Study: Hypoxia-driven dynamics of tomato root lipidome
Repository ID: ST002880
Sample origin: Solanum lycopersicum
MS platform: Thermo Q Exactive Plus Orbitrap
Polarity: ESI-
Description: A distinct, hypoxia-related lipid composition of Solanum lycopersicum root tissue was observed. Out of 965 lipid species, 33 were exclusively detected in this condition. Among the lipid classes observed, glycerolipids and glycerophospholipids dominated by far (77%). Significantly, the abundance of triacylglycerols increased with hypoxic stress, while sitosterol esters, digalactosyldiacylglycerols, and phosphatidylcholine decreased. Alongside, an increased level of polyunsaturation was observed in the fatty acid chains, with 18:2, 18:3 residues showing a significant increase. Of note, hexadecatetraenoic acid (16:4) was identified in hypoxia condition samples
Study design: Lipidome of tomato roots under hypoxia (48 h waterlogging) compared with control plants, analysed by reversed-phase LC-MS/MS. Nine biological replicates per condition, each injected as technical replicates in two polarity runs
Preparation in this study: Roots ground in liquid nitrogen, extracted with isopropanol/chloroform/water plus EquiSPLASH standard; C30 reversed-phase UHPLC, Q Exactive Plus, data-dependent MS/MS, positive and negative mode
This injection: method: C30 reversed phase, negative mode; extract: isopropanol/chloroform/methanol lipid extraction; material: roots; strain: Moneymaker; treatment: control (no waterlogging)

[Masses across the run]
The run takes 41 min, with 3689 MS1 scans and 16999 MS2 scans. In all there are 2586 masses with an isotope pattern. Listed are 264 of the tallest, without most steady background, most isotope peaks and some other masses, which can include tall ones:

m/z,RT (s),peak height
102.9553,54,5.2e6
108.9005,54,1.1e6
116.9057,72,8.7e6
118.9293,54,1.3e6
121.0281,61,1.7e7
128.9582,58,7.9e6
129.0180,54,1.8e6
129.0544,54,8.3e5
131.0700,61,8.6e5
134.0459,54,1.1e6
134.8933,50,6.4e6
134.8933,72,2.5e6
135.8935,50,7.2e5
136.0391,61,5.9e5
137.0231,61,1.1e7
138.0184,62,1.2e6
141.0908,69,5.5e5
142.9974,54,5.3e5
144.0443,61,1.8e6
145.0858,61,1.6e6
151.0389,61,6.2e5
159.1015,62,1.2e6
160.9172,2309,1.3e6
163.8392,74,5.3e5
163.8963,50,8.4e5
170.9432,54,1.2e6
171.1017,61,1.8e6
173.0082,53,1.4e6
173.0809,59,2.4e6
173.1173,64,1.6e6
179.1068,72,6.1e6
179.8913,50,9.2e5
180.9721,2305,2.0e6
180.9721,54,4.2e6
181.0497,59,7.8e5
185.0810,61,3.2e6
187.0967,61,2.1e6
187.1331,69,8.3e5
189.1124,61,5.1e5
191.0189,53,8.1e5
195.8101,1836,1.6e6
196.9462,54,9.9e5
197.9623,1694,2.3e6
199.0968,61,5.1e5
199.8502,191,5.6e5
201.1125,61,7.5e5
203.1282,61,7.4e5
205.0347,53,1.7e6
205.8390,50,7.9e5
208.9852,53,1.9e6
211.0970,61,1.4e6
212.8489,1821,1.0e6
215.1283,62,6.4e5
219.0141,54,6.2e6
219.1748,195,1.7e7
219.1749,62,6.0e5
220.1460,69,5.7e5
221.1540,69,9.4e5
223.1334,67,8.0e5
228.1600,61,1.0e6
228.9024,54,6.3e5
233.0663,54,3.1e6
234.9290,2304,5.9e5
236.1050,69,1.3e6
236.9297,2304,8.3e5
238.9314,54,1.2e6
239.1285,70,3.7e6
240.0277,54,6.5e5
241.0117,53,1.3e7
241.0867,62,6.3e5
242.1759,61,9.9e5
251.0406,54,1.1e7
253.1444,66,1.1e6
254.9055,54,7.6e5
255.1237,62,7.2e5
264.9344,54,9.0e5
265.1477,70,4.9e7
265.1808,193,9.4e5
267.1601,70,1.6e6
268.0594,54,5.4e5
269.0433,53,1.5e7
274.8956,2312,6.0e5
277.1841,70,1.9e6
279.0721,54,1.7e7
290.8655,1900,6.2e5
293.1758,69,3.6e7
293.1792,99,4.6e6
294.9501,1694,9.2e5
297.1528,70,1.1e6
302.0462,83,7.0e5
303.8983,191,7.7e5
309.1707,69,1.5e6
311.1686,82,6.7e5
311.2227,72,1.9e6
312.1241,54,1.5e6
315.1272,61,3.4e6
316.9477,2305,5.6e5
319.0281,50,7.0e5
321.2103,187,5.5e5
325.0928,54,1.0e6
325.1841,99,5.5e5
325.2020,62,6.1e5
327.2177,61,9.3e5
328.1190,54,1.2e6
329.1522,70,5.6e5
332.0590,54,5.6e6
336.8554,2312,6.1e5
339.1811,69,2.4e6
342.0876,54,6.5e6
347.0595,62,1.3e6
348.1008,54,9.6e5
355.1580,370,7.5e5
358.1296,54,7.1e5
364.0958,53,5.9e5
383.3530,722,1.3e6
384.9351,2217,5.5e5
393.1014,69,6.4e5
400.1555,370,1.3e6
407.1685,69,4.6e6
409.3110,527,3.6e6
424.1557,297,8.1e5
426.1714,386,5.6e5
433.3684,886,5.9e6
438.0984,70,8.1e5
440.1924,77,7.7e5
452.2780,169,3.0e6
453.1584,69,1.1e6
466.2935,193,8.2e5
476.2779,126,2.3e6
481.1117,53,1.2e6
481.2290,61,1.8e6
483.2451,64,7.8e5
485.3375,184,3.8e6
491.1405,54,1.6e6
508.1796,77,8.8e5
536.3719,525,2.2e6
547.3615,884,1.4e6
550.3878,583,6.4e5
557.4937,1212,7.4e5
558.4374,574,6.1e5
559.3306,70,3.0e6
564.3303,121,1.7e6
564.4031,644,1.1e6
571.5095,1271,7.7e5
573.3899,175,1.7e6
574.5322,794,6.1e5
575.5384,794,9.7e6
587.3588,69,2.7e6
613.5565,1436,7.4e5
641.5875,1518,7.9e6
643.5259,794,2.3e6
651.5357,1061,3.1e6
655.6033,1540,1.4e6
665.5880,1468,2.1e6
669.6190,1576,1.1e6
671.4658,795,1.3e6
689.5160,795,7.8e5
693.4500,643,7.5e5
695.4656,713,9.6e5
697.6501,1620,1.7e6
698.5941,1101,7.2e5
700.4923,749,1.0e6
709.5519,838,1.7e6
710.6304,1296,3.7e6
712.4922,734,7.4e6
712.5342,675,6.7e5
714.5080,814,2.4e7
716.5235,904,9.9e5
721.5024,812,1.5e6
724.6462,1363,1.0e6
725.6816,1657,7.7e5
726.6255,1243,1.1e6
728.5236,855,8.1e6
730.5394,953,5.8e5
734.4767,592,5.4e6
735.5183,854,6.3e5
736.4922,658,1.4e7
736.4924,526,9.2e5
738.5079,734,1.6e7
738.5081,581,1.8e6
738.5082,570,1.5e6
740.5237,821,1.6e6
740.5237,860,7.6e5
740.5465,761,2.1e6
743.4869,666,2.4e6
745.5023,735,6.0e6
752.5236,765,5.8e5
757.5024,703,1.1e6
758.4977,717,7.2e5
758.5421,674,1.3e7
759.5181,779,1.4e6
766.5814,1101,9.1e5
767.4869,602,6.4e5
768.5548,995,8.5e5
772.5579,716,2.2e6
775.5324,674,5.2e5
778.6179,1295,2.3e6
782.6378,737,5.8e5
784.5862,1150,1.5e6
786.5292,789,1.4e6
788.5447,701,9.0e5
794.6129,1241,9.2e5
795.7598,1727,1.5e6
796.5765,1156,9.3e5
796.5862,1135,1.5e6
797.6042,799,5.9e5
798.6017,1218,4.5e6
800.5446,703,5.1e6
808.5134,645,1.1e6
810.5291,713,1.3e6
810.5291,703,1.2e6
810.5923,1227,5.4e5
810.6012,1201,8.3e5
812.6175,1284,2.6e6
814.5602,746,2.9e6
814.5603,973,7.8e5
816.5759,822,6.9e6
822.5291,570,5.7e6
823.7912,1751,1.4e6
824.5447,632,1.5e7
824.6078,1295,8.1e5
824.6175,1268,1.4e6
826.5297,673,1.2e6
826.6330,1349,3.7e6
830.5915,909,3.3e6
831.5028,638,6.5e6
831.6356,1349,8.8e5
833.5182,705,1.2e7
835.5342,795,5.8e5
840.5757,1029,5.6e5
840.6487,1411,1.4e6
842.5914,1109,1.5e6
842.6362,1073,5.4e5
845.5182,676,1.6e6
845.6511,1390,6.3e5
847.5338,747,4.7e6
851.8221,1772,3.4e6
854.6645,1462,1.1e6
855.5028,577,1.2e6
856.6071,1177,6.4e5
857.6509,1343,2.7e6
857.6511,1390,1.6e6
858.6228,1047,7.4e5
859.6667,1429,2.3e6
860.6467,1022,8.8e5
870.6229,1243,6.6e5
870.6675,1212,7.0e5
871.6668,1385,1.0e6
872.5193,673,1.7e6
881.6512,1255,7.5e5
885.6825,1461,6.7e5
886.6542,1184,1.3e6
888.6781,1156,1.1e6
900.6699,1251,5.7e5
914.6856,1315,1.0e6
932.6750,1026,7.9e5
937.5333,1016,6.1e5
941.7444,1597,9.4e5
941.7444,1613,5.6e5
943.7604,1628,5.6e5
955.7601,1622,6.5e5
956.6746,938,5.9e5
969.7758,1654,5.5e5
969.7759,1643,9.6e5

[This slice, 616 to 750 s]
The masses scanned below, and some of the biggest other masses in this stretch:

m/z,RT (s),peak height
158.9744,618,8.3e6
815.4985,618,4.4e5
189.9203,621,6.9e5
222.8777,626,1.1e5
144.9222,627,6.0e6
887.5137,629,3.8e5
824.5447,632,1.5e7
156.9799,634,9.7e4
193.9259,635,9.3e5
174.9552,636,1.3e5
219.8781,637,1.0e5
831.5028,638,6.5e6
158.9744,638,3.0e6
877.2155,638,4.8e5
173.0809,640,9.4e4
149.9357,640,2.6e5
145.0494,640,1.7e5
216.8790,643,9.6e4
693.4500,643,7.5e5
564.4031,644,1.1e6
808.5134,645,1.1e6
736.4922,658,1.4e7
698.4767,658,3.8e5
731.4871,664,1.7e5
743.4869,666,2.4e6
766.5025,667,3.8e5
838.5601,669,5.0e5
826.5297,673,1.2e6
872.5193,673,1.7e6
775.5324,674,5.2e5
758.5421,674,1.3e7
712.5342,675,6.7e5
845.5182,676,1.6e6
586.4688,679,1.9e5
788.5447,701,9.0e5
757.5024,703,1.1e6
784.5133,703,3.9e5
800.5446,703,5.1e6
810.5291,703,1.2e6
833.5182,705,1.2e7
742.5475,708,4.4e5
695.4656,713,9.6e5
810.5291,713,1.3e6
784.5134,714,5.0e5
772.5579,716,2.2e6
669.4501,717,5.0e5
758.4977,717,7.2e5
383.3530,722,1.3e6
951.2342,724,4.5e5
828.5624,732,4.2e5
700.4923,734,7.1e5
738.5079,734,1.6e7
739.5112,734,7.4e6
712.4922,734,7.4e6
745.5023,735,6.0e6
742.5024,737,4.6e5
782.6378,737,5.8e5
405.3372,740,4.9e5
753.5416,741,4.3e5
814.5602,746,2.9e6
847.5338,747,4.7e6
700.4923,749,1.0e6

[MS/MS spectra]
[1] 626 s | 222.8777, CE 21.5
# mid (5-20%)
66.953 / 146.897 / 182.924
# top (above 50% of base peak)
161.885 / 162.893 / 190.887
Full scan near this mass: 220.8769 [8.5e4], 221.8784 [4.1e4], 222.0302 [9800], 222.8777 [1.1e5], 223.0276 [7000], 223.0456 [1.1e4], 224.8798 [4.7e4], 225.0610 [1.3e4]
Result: Reads as inorganic or metal-containing ion.

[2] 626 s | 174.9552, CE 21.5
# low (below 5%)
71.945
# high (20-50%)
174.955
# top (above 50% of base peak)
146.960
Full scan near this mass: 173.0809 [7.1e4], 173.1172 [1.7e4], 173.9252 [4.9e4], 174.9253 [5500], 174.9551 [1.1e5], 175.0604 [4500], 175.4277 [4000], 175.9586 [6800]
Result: Reads as inorganic or metal-containing ion. A better scan would help confirm this.

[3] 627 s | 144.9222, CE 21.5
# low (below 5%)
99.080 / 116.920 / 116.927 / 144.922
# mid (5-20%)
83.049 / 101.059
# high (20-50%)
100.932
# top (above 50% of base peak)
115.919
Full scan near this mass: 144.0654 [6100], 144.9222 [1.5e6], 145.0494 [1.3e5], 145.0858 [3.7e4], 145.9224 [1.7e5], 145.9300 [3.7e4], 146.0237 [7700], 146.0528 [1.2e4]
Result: Reads as inorganic or metal-containing ion.

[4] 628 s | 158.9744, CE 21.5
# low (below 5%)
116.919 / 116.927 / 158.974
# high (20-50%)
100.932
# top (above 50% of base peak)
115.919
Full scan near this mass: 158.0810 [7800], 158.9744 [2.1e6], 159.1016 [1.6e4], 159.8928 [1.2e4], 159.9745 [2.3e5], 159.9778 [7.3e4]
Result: Reads as inorganic or metal-containing ion.

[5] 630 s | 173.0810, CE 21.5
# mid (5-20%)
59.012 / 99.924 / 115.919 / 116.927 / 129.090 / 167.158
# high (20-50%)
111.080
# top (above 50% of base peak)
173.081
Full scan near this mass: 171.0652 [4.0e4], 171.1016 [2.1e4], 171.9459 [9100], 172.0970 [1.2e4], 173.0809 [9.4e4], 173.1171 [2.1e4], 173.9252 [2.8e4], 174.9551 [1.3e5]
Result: Reads as inorganic or metal-containing ion. A better scan would help confirm this.

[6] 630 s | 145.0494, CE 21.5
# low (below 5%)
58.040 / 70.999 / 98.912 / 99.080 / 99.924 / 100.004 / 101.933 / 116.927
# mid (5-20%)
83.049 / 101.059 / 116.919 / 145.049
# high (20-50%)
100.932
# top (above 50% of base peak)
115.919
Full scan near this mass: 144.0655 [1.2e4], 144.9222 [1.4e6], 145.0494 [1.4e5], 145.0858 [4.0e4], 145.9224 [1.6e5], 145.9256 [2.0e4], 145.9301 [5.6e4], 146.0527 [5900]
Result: Reads as inorganic or metal-containing ion. The spectrum may be mixed.

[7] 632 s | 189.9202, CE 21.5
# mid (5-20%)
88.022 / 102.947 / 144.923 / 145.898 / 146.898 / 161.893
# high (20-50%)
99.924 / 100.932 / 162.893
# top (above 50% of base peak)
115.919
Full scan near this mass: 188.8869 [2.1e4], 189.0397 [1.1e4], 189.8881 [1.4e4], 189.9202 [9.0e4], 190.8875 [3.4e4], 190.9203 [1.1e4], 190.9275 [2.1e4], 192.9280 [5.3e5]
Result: Reads as inorganic or metal-containing ion.

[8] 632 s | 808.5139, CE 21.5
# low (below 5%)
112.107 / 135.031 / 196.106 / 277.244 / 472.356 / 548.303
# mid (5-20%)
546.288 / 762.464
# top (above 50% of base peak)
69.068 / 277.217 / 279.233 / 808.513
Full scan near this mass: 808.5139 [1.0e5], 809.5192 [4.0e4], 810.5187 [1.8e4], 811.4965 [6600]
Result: A weak lead: PS 38:5, C44H76NO10P, [M-H]-. A better scan would help confirm this.
Annotated peaks: 277.217 C18H29O2-; 279.233 C18H31O2-; 808.513 precursor

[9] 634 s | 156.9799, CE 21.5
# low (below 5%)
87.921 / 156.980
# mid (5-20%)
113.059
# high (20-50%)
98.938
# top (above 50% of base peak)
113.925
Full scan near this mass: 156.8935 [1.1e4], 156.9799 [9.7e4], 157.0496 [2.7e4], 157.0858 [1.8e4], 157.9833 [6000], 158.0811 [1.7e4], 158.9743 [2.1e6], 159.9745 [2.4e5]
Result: Reads as inorganic or metal-containing ion.

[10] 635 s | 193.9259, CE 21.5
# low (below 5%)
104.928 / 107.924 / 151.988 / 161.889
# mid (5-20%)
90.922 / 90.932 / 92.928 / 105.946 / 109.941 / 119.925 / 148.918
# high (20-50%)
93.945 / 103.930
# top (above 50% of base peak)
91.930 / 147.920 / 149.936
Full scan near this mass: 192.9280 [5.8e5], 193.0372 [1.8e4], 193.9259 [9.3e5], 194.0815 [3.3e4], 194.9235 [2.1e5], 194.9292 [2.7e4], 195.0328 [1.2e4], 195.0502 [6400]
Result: Reads as inorganic or metal-containing ion.

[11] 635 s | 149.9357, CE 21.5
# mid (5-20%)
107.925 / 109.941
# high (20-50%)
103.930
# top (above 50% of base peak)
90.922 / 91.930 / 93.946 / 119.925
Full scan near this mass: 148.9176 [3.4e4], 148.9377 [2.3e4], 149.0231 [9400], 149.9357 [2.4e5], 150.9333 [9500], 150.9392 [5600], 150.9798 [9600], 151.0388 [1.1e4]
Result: Reads as inorganic or metal-containing ion.

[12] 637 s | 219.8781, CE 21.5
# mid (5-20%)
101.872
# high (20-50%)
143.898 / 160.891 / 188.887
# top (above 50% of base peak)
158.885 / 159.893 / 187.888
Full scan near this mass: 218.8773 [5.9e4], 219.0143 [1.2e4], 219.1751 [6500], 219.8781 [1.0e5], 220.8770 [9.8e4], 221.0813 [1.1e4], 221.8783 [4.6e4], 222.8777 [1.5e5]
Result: Reads as inorganic or metal-containing ion.

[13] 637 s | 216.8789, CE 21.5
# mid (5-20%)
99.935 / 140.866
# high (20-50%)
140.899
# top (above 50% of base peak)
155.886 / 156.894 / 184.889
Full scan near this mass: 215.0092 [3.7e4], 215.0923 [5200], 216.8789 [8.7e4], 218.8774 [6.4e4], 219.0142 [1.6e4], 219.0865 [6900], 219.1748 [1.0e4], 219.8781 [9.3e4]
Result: Reads as inorganic or metal-containing ion.

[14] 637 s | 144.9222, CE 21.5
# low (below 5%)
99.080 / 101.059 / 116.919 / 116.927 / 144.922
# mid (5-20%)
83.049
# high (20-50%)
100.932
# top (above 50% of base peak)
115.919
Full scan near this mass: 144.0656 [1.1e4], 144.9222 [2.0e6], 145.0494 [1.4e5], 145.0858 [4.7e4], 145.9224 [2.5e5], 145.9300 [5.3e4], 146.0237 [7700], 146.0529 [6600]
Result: Reads as inorganic or metal-containing ion.

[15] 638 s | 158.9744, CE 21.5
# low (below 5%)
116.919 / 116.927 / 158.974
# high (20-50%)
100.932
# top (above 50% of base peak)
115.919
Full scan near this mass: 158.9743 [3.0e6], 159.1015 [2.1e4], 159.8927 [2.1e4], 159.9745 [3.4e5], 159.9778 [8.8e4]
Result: Reads as inorganic or metal-containing ion.

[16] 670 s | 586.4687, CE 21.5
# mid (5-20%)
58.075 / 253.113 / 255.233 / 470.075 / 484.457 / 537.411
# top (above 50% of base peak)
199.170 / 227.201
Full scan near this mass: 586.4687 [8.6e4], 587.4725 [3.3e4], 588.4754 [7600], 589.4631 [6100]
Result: Ion formula C33H64NO7-; adduct and structure open.
Annotated peaks: 199.170 C12H23O2-; 227.201 C14H27O2-; 255.233 C16H31O2-

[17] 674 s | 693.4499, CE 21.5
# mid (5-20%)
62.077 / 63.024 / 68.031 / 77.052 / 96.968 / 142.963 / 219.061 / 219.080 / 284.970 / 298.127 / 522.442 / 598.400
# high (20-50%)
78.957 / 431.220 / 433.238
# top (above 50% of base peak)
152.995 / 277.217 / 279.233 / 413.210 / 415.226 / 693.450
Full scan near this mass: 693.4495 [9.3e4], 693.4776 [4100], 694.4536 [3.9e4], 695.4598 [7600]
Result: Lipid: PA 18:2_18:3 (C39H67O8P, [M-H]-).
Annotated peaks: 63.024 C5H3-; 219.080 C9H16O4P-; 277.217 C18H29O2-; 279.233 C18H31O2-; 413.210 C21H34O6P-; 415.226 C21H36O6P-; 431.220 C21H36O7P-; 693.450 precursor

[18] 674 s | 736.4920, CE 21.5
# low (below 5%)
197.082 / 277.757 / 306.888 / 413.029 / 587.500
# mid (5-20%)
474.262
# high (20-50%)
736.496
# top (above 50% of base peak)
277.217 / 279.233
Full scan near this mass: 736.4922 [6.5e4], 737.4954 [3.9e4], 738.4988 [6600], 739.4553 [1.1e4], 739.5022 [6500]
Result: Likely formula C41H72NO8P ([M-H]-, ion C41H71NO8P-).
Annotated peaks: 277.217 C18H29O2-; 279.233 C18H31O2-; 474.262 C23H41NO7P-; 736.496 precursor

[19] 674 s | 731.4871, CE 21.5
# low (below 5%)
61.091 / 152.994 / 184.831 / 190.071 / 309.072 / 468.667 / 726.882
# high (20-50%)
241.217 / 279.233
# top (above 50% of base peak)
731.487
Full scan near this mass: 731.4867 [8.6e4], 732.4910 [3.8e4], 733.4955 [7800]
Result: Likely formula C39H73O10P ([M-H]-, ion C39H72O10P-). Class: Glycerophospholipids.
Annotated peaks: 241.217 C15H29O2-; 279.233 C18H31O2-; 731.487 precursor

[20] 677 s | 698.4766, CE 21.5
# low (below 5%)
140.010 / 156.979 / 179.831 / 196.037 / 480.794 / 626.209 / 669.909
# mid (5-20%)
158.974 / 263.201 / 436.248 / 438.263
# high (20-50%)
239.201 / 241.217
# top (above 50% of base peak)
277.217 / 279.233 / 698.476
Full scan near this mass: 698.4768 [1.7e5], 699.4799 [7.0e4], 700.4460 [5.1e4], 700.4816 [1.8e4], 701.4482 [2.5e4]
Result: Fragments are those of a phosphatidylethanolamine. Mass fits PE 33:3, C38H70NO8P, as [M-H]-.
Annotated peaks: 239.201 C15H27O2-; 241.217 C15H29O2-; 263.201 C17H27O2-; 277.217 C18H29O2-; 279.233 C18H31O2-; 438.263 C20H41NO7P-; 698.476 precursor

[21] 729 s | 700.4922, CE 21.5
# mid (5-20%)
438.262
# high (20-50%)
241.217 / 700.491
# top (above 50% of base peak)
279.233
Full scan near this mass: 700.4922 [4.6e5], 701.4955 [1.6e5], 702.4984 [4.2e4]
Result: Ion formula probably C38H71NO8P-.
Annotated peaks: 241.217 C15H29O2-; 279.233 C18H31O2-; 438.262 C20H41NO7P-; 700.491 precursor

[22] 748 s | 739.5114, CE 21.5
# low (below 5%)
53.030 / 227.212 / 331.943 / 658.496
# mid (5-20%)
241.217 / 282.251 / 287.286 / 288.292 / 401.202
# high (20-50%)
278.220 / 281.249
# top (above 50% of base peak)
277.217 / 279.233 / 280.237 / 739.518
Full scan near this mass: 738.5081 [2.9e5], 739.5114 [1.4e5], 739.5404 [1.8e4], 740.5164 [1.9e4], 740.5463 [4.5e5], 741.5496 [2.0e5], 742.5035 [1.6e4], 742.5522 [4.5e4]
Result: [M-H]- of PE 36:4, C41H74NO8P. What was isolated is the M+1 isotope of that ion.

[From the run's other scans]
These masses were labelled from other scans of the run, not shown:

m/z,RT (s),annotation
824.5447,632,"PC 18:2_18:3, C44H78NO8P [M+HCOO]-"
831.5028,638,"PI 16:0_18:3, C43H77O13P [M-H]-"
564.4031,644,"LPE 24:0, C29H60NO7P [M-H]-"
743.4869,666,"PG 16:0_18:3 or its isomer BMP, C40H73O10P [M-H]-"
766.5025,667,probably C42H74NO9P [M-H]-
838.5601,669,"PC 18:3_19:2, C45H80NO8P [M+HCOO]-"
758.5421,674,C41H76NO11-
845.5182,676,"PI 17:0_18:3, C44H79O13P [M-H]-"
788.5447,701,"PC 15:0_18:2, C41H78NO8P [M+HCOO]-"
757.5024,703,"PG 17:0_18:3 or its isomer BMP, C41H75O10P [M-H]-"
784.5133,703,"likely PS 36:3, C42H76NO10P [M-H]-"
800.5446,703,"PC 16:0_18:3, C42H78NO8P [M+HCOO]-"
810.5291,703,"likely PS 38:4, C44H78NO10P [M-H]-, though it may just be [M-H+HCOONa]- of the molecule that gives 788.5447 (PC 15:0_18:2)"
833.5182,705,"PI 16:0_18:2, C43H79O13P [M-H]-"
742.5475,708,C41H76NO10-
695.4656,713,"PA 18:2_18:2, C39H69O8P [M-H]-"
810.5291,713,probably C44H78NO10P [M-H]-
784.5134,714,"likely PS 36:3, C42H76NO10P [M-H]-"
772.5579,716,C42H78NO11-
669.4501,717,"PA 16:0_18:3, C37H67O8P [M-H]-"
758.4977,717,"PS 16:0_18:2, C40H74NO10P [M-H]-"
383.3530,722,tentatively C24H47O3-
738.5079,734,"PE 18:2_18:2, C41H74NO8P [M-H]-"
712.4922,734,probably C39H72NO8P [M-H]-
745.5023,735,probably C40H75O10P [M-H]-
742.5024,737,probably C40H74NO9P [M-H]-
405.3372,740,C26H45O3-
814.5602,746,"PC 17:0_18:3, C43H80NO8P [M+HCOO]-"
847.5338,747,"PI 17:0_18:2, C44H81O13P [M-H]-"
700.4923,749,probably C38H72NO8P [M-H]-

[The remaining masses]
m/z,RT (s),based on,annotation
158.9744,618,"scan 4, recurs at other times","probably an inorganic or metal-containing ion (perhaps background, or a peak's tail)"
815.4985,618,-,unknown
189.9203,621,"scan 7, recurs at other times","probably an inorganic or metal-containing ion (perhaps background, or a peak's tail)"
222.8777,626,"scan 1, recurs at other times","probably an inorganic or metal-containing ion (perhaps background, or a peak's tail)"
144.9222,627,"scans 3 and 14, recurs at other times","probably an inorganic or metal-containing ion (perhaps background, or a peak's tail)"
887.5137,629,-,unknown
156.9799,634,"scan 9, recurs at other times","probably an inorganic or metal-containing ion (perhaps background, or a peak's tail)"
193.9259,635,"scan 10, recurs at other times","probably an inorganic or metal-containing ion (perhaps background, or a peak's tail)"
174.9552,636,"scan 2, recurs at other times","probably an inorganic or metal-containing ion (perhaps background, or a peak's tail)"
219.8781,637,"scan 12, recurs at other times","probably an inorganic or metal-containing ion (perhaps background, or a peak's tail)"
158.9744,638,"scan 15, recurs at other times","probably an inorganic or metal-containing ion (perhaps background, or a peak's tail)"
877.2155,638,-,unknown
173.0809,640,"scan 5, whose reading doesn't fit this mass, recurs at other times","unknown (perhaps background, or a peak's tail)"
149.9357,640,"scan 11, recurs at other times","probably an inorganic or metal-containing ion (perhaps background, or a peak's tail)"
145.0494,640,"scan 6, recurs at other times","probably an inorganic or metal-containing ion (perhaps background, or a peak's tail)"
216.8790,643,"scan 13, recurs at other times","probably an inorganic or metal-containing ion (perhaps background, or a peak's tail)"
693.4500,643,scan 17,"PA 18:2_18:3, C39H67O8P [M-H]-"
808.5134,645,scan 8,"tentatively PS 38:5, C44H76NO10P [M-H]-"
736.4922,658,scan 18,probably C41H72NO8P [M-H]-
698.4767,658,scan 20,"PE 33:3, C38H70NO8P [M-H]-"
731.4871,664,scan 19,probably C39H73O10P [M-H]-
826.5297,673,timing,probably [M+HCOO+HCOONa]- of the molecule that gives 758.5421 (C40H75NO9)
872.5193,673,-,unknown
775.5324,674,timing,probably [M+NO3]- of the molecule that gives 758.5421 (C40H75NO9)
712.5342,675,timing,probably [M-H]- of the molecule that gives 758.5421 (C40H75NO9)
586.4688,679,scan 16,C33H64NO7-
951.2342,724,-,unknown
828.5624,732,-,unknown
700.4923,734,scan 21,tentatively C38H71NO8P-
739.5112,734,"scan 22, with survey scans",probably an isotope peak of 738.5079
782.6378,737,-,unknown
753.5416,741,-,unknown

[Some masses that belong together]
- At 674 s, 4 masses probably come from one molecule, C40H75NO9: 758.5421 [M+HCOO]-, 712.5342 [M-H]-, 775.5324 [M+NO3]- and 826.5297 [M+HCOO+HCOONa]-.